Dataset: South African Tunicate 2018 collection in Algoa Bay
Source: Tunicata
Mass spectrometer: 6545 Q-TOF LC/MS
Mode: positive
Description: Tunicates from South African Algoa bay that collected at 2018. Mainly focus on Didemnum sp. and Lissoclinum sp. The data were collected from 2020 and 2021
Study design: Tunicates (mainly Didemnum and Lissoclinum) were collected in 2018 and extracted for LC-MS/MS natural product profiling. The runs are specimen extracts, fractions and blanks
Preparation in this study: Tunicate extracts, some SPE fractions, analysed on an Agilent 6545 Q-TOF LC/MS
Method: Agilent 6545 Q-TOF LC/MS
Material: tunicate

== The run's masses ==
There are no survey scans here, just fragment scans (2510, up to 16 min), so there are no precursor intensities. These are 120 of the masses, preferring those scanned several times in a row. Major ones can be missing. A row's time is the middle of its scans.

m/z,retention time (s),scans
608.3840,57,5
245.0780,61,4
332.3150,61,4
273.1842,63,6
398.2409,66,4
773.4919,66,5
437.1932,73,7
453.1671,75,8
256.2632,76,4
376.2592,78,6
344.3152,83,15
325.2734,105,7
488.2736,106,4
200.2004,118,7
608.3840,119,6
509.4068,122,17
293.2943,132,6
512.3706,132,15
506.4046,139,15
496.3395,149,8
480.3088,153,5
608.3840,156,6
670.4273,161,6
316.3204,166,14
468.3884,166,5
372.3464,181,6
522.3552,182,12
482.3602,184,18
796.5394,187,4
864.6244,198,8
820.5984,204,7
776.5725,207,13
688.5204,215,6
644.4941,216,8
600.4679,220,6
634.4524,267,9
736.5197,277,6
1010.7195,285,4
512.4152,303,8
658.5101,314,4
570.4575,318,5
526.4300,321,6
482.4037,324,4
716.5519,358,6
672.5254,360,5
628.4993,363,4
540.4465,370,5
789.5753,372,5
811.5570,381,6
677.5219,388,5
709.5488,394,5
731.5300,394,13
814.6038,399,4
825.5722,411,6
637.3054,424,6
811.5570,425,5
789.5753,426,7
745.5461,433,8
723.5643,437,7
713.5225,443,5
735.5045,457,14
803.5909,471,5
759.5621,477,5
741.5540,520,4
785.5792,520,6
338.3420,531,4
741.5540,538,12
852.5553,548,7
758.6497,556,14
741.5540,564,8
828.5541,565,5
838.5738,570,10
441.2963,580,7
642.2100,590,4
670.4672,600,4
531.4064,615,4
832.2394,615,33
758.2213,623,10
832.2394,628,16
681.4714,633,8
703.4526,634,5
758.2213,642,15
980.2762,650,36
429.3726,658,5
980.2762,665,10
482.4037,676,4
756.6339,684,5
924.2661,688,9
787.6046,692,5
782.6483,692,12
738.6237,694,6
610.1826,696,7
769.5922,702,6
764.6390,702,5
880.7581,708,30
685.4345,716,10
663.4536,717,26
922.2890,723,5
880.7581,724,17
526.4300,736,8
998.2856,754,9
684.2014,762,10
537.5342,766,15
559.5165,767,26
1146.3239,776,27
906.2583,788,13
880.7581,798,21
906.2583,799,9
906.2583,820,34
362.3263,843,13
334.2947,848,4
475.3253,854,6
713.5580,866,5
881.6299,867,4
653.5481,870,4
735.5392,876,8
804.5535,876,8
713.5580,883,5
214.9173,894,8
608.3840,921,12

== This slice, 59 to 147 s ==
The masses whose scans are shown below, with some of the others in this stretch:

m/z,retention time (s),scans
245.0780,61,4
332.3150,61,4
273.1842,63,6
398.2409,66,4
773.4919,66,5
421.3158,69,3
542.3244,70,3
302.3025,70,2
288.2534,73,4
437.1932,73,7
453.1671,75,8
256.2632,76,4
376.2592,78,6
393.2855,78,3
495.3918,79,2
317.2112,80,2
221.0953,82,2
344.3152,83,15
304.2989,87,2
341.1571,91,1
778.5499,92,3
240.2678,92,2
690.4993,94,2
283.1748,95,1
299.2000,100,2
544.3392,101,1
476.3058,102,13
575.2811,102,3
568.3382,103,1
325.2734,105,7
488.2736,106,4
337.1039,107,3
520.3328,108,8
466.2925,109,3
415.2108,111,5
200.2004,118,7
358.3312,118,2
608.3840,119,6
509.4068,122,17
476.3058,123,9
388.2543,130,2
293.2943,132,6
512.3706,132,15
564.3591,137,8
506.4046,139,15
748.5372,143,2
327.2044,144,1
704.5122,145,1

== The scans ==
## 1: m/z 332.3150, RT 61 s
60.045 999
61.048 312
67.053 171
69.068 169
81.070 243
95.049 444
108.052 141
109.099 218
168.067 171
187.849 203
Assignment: The ion is C19H42NO3+. A better scan would help confirm this.

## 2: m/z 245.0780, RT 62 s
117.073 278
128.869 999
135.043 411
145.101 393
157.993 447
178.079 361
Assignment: Best ion formula, uncertain: C12H14NaO4+. A better scan would help confirm this. Much of the strong signal is not assigned to this ion.

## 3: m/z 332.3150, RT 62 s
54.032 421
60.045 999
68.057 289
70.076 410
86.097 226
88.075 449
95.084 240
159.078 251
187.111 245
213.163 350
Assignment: The ion is C19H42NO3+. A better scan would help confirm this.

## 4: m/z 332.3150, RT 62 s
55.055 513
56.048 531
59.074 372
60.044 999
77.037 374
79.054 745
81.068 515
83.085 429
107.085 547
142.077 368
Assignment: The ion is C19H42NO3+. A better scan would help confirm this.

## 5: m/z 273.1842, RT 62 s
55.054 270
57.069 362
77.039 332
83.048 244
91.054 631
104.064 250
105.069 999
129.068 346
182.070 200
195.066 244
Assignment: Low-mass fragments fit 105.069 C8H9+, 91.054 C7H7+, 77.039 C6H5+, 57.069 C4H9+, 55.054 C4H7+. Often a marker: 91.054 (benzyl or tropylium); isomers are possible.

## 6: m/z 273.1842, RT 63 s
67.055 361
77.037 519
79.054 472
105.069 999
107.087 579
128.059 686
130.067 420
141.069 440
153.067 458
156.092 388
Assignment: Best ion formula, uncertain: C18H25O2+. Much of the strong signal is not assigned to this ion.

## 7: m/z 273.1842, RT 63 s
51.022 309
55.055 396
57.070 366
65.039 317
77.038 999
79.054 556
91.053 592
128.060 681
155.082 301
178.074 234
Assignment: Best ion formula, uncertain: C18H25O2+.

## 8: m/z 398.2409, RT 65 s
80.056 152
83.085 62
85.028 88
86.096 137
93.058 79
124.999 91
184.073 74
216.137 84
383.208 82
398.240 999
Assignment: Low-mass fragments fit 86.096 C5H12N+, 85.028 C4H5O2+, 83.085 C6H11+.

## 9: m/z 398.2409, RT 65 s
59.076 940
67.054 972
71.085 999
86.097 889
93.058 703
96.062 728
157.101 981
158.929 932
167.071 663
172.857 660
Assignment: Best ion formula, uncertain: C21H33N3NaO3+. This ion alone may not settle the call.
Annotated peaks: 167.071 C10H10NNa+•; 157.101 C12H13+; 93.058 C6H7N+•; 86.097 C5H12N+; 71.085 C5H11+; 67.054 C5H7+

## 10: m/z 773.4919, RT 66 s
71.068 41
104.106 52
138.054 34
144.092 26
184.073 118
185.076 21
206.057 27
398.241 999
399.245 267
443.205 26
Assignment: Best ion formula, uncertain: C42H66N6NaO6+. This ion alone may not settle the call.
Annotated peaks: 104.106 C5H14NO+

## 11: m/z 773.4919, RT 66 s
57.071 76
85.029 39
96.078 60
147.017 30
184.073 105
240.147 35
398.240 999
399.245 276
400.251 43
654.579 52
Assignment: Best ion formula, uncertain: C42H66N6NaO6+. This ion alone may not settle the call.
Annotated peaks: 96.078 C4H11NNa+

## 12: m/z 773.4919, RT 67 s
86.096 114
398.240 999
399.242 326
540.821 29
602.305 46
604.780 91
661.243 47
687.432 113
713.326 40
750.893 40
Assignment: Best ion formula, uncertain: C42H66N6NaO6+. This ion alone may not settle the call.
Annotated peaks: 86.096 C5H12N+

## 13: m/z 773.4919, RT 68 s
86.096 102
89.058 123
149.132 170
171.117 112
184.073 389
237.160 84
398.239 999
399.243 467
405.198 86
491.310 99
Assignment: Low-mass fragments fit 171.117 C13H15+, 149.132 C11H17+, 86.096 C5H12N+.

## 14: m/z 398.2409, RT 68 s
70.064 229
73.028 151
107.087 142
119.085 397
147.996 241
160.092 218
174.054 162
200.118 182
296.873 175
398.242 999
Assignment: Best ion formula, uncertain: C21H33N3NaO3+. This ion alone may not settle the call.
Annotated peaks: 398.242 C21H33N3NaO3+ (precursor); 200.118 C12H14N3+; 174.054 C10H8NO2+; 119.085 C9H11+; 73.028 C3H5O2+

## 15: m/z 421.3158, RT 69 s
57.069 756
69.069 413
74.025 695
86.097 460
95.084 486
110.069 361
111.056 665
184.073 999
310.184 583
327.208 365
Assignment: Low-mass fragments fit 86.097 C5H12N+, 69.069 C5H9+, 57.069 C4H9+.

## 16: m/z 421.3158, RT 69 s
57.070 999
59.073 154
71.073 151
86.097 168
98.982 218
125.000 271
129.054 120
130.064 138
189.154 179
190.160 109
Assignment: Low-mass fragments fit 86.097 C5H12N+, 57.070 C4H9+. Often a marker: 86.097 (leucine or isoleucine immonium); isomers are possible.

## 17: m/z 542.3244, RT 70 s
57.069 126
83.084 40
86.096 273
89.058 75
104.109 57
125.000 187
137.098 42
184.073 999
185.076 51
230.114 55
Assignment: Likely the lipid LPC 20:5 (C28H48NO7P, [M+H]+).
Annotated peaks: 230.114 C7H21NO5P+; 125.000 C2H6O4P+; 86.096 C5H12N+; 57.069 C4H9+

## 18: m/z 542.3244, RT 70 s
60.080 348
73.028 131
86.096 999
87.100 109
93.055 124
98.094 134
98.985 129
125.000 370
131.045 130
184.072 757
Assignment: Ion C28H49NO7P+, likely [M+H]+ of C28H48NO7P; structure open. Class: Glycerophospholipids.
Annotated peaks: 125.000 C2H6O4P+; 98.985 H4O4P+; 93.055 C3H9O3+; 86.096 C5H12N+; 73.028 C3H5O2+; 60.080 C3H10N+

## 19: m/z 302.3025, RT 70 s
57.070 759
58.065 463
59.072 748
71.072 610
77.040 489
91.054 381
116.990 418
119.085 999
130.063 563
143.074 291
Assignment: Low-mass fragments fit 91.054 C7H7+, 58.065 C3H8N+, 57.070 C4H9+. Often a marker: 91.054 (benzyl or tropylium); isomers are possible.

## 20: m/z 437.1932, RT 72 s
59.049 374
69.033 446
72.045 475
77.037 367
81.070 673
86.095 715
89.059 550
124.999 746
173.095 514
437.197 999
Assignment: Low-mass fragments fit 89.059 C4H9O2+, 81.070 C6H9+, 72.045 C3H6NO+, 59.049 C3H7O+. Often a marker: 89.059 (polyethylene glycol unit); isomers are possible.

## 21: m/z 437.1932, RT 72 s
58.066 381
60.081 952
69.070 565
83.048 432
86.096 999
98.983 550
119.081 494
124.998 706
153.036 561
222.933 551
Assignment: Low-mass fragments fit 119.081 C4H11N2O2+, 86.096 C5H12N+, 69.070 C5H9+, 60.081 C3H10N+. Often a marker: 86.096 (leucine or isoleucine immonium); isomers are possible.

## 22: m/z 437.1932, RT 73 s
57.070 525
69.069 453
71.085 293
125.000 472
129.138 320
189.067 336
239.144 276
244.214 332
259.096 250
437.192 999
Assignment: Low-mass fragments fit 129.138 C7H17N2+, 71.085 C5H11+, 69.069 C5H9+, 57.070 C4H9+.

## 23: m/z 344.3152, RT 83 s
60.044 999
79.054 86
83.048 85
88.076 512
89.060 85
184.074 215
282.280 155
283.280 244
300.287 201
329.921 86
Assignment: The ion is C20H42NO3+.
Annotated peaks: 282.280 C18H36NO+ loss of C2H6O2; 88.076 C4H10NO+; 79.054 C6H7+; 60.044 C2H6NO+
Candidates for C20H41NO3 [M+H]+, with the chance of each: 4-(hydroxymethyl)-2-methyl-6-tetradecyl-1,3-oxazinan-5-ol, CCCCCCCCCCCCCCC1OC(C)NC(CO)C1O (0.39); other (0.61)

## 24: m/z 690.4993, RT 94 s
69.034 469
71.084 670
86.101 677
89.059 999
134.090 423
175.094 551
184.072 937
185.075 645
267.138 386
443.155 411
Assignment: Low-mass fragments fit 89.059 C4H9O2+, 69.034 C4H5O+. Often a marker: 89.059 (polyethylene glycol unit); isomers are possible.

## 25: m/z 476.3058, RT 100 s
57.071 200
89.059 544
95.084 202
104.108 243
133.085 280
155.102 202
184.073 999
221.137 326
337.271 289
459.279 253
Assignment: Neutral losses: NH3 to 459.279. Low-mass fragments fit 104.108 C5H14NO+, 89.059 C4H9O2+. Often a marker: 104.108 (choline), 89.059 (polyethylene glycol unit); isomers are possible.

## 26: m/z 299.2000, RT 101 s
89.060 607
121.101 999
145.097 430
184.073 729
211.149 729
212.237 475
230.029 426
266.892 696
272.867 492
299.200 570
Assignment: Low-mass fragments fit 121.101 C9H13+, 89.060 C4H9O2+. Often a marker: 89.060 (polyethylene glycol unit); isomers are possible.

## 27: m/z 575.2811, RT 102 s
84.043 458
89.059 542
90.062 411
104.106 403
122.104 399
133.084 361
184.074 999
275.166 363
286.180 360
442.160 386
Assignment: Low-mass fragments fit 89.059 C4H9O2+. Often a marker: 89.059 (polyethylene glycol unit); isomers are possible.

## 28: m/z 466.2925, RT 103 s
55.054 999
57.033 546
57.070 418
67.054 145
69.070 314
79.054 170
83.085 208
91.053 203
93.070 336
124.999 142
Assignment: Best ion formula, uncertain: C22H45NO7P+.
Annotated peaks: 124.999 C2H6O4P+; 93.070 C7H9+; 91.053 C7H7+; 83.085 C6H11+; 79.054 C6H7+; 69.070 C5H9+; 67.054 C5H7+; 57.070 C4H9+; 57.033 C3H5O+; 55.054 C4H7+

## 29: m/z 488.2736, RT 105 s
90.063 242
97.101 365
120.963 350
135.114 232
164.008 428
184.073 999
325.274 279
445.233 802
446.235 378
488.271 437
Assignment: The ion is C22H44NNaO7P+. This ion alone may not settle the call.
Annotated peaks: 488.271 C22H44NNaO7P+ (precursor); 445.233 C20H39NaO7P+ loss of C2H5N; 325.274 C20H37O3+; 164.008 C2H8NNaO4P+; 97.101 C7H13+

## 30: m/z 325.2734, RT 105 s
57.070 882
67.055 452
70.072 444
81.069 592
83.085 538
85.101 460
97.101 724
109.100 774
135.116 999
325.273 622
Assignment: Best ion formula, uncertain: C20H37O3+.
Annotated peaks: 325.273 C20H37O3+ (precursor); 135.116 C10H15+; 109.100 C8H13+; 97.101 C7H13+; 85.101 C6H13+; 83.085 C6H11+; 67.055 C5H7+; 57.070 C4H9+

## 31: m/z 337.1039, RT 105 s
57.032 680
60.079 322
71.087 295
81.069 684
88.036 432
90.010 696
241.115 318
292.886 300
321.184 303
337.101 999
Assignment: Not annotated.

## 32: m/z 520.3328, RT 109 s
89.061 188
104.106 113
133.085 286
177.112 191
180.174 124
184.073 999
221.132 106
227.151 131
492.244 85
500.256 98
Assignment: Low-mass fragments fit 104.106 C5H14NO+, 89.061 C4H9O2+. Often a marker: 89.061 (polyethylene glycol unit); isomers are possible.

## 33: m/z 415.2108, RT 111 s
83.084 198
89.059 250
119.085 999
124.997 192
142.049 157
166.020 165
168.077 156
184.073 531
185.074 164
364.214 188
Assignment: Low-mass fragments fit 142.049 C6H8NO3+, 119.085 C9H11+, 89.059 C4H9O2+. Often a marker: 89.059 (polyethylene glycol unit); isomers are possible.

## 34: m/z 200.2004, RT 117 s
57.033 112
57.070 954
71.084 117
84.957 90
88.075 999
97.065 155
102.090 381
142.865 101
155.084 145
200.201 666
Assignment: Likely Dodecanamide, CCCCCCCCCCCC(N)=O or a close isomer (C12H25NO, [M+H]+).
Annotated peaks: 200.201 C12H26NO+ (precursor); 102.090 C5H12NO+ loss of C7H14; 97.065 C6H9O+; 88.075 C4H10NO+; 57.070 C4H9+; 57.033 C3H5O+

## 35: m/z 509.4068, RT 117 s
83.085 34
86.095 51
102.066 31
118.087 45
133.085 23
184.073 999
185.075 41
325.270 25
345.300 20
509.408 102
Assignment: Best ion formula, uncertain: C26H58N2O5P+. This ion alone may not settle the call.

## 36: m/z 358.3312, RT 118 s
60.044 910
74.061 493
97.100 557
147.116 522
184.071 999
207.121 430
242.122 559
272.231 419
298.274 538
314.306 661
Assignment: Low-mass fragments fit 147.116 C11H15+, 97.100 C7H13+, 74.061 C3H8NO+, 60.044 C2H6NO+.

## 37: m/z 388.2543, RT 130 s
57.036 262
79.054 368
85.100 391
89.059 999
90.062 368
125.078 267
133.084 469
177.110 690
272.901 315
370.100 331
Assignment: [M+NH4]+ of C16H34O9, probably Octaethylene glycol, OCCOCCOCCOCCOCCOCCOCCOCCO. Much of the strong signal is not assigned to this ion.

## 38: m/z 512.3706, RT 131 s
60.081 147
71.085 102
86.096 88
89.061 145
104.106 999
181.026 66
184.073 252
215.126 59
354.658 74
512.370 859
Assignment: Ion C25H55NO7P+, likely [M+H]+ of C25H54NO7P; structure open.
Annotated peaks: 512.370 C25H55NO7P+ (precursor); 181.026 C5H10O5P+; 104.106 C5H14NO+; 86.096 C5H12N+; 71.085 C5H11+; 60.081 C3H10N+
Candidates for C25H54NO7P [M+H]+, with the chance of each: 1-O-(2-methoxyhexadecyl)-glycerol-3-phosphocholine, CCCCCCCCCCCCCCC(COCC(O)COP(=O)([O-])OCC[N+](C)(C)C)OC (0.24); CCCCCCCCCCCCCCC(O)COCC(COP(=O)([O-])OCC[N+](C)(C)C)OC (0.05); other (0.71)

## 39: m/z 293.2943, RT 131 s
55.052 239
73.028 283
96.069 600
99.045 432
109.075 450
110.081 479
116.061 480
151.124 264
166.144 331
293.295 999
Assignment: Low-mass fragments fit 151.124 C9H15N2+, 73.028 C3H5O2+.

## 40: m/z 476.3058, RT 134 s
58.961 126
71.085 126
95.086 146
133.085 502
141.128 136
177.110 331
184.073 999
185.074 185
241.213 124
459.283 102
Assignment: Low-mass fragments fit 141.128 C9H17O+, 95.086 C7H11+, 71.085 C5H11+.

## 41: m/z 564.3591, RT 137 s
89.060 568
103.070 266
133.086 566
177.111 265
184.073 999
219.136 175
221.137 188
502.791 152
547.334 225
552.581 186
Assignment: Neutral losses: NH3 to 547.334. Low-mass fragments fit 133.086 C6H13O3+, 89.060 C4H9O2+. Often a marker: 133.086 (polyethylene glycol unit), 89.060 (polyethylene glycol unit); isomers are possible.

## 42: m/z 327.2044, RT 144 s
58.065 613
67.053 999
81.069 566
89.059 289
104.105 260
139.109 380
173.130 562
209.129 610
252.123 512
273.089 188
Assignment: Low-mass fragments fit 89.059 C4H9O2+, 81.069 C6H9+, 58.065 C3H8N+. Often a marker: 89.059 (polyethylene glycol unit); isomers are possible.

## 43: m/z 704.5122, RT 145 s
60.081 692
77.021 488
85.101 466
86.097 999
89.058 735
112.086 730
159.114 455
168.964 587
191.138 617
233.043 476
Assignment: Low-mass fragments fit 112.086 C5H10N3+, 86.097 C5H12N+, 85.101 C6H13+, 60.081 C3H10N+. Often a marker: 86.097 (leucine or isoleucine immonium); isomers are possible.

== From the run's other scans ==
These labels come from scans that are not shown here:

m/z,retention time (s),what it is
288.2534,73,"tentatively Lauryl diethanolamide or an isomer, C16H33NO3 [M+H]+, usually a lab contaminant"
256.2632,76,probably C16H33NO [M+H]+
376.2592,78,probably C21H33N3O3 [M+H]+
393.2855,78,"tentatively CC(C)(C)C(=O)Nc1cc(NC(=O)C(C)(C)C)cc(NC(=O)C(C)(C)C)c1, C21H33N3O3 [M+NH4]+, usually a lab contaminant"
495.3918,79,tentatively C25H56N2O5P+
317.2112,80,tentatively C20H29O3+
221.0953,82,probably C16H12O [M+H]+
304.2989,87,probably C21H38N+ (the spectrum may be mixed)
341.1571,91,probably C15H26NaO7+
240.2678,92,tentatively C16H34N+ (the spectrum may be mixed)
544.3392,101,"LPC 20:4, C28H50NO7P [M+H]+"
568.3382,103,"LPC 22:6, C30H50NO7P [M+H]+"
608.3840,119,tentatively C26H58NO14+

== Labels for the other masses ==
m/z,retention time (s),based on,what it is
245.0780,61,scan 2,tentatively C12H14NaO4+ (the spectrum may be mixed)
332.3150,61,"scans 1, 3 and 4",probably C19H42NO3+
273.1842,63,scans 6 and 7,tentatively C18H25O2+ (the spectrum may be mixed)
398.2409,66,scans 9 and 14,tentatively C21H33N3NaO3+
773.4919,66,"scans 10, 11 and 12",tentatively C42H66N6NaO6+
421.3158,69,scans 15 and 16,no label
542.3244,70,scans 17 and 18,"likely LPC 20:5, C28H48NO7P [M+H]+"
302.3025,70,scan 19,no label
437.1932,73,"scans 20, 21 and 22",no label
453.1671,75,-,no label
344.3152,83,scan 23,C20H42NO3+
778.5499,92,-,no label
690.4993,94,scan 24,no label
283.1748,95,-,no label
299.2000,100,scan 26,no label
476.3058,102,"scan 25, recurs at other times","no label (perhaps background, or a peak's tail)"
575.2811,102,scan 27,no label
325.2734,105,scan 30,tentatively C20H37O3+
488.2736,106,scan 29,probably C22H44NNaO7P+
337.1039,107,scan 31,no label
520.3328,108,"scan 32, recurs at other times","no label (perhaps background, or a peak's tail)"
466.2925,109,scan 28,tentatively C22H45NO7P+
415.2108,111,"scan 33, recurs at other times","no label (perhaps background, or a peak's tail)"
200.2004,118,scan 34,"likely Dodecanamide or an isomer, C12H25NO [M+H]+, usually a lab contaminant"
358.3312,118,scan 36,no label
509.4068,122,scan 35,tentatively C26H58N2O5P+
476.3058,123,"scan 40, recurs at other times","no label (perhaps background, or a peak's tail)"
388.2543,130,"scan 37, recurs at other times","likely Octaethylene glycol, C16H34O9 [M+NH4]+ (the spectrum may be mixed), usually a lab contaminant (perhaps background, or a peak's tail)"
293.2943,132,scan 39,no label
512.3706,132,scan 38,probably C25H54NO7P [M+H]+
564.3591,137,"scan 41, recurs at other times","no label (perhaps background, or a peak's tail)"
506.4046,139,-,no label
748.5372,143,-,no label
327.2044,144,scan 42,no label
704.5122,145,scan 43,no label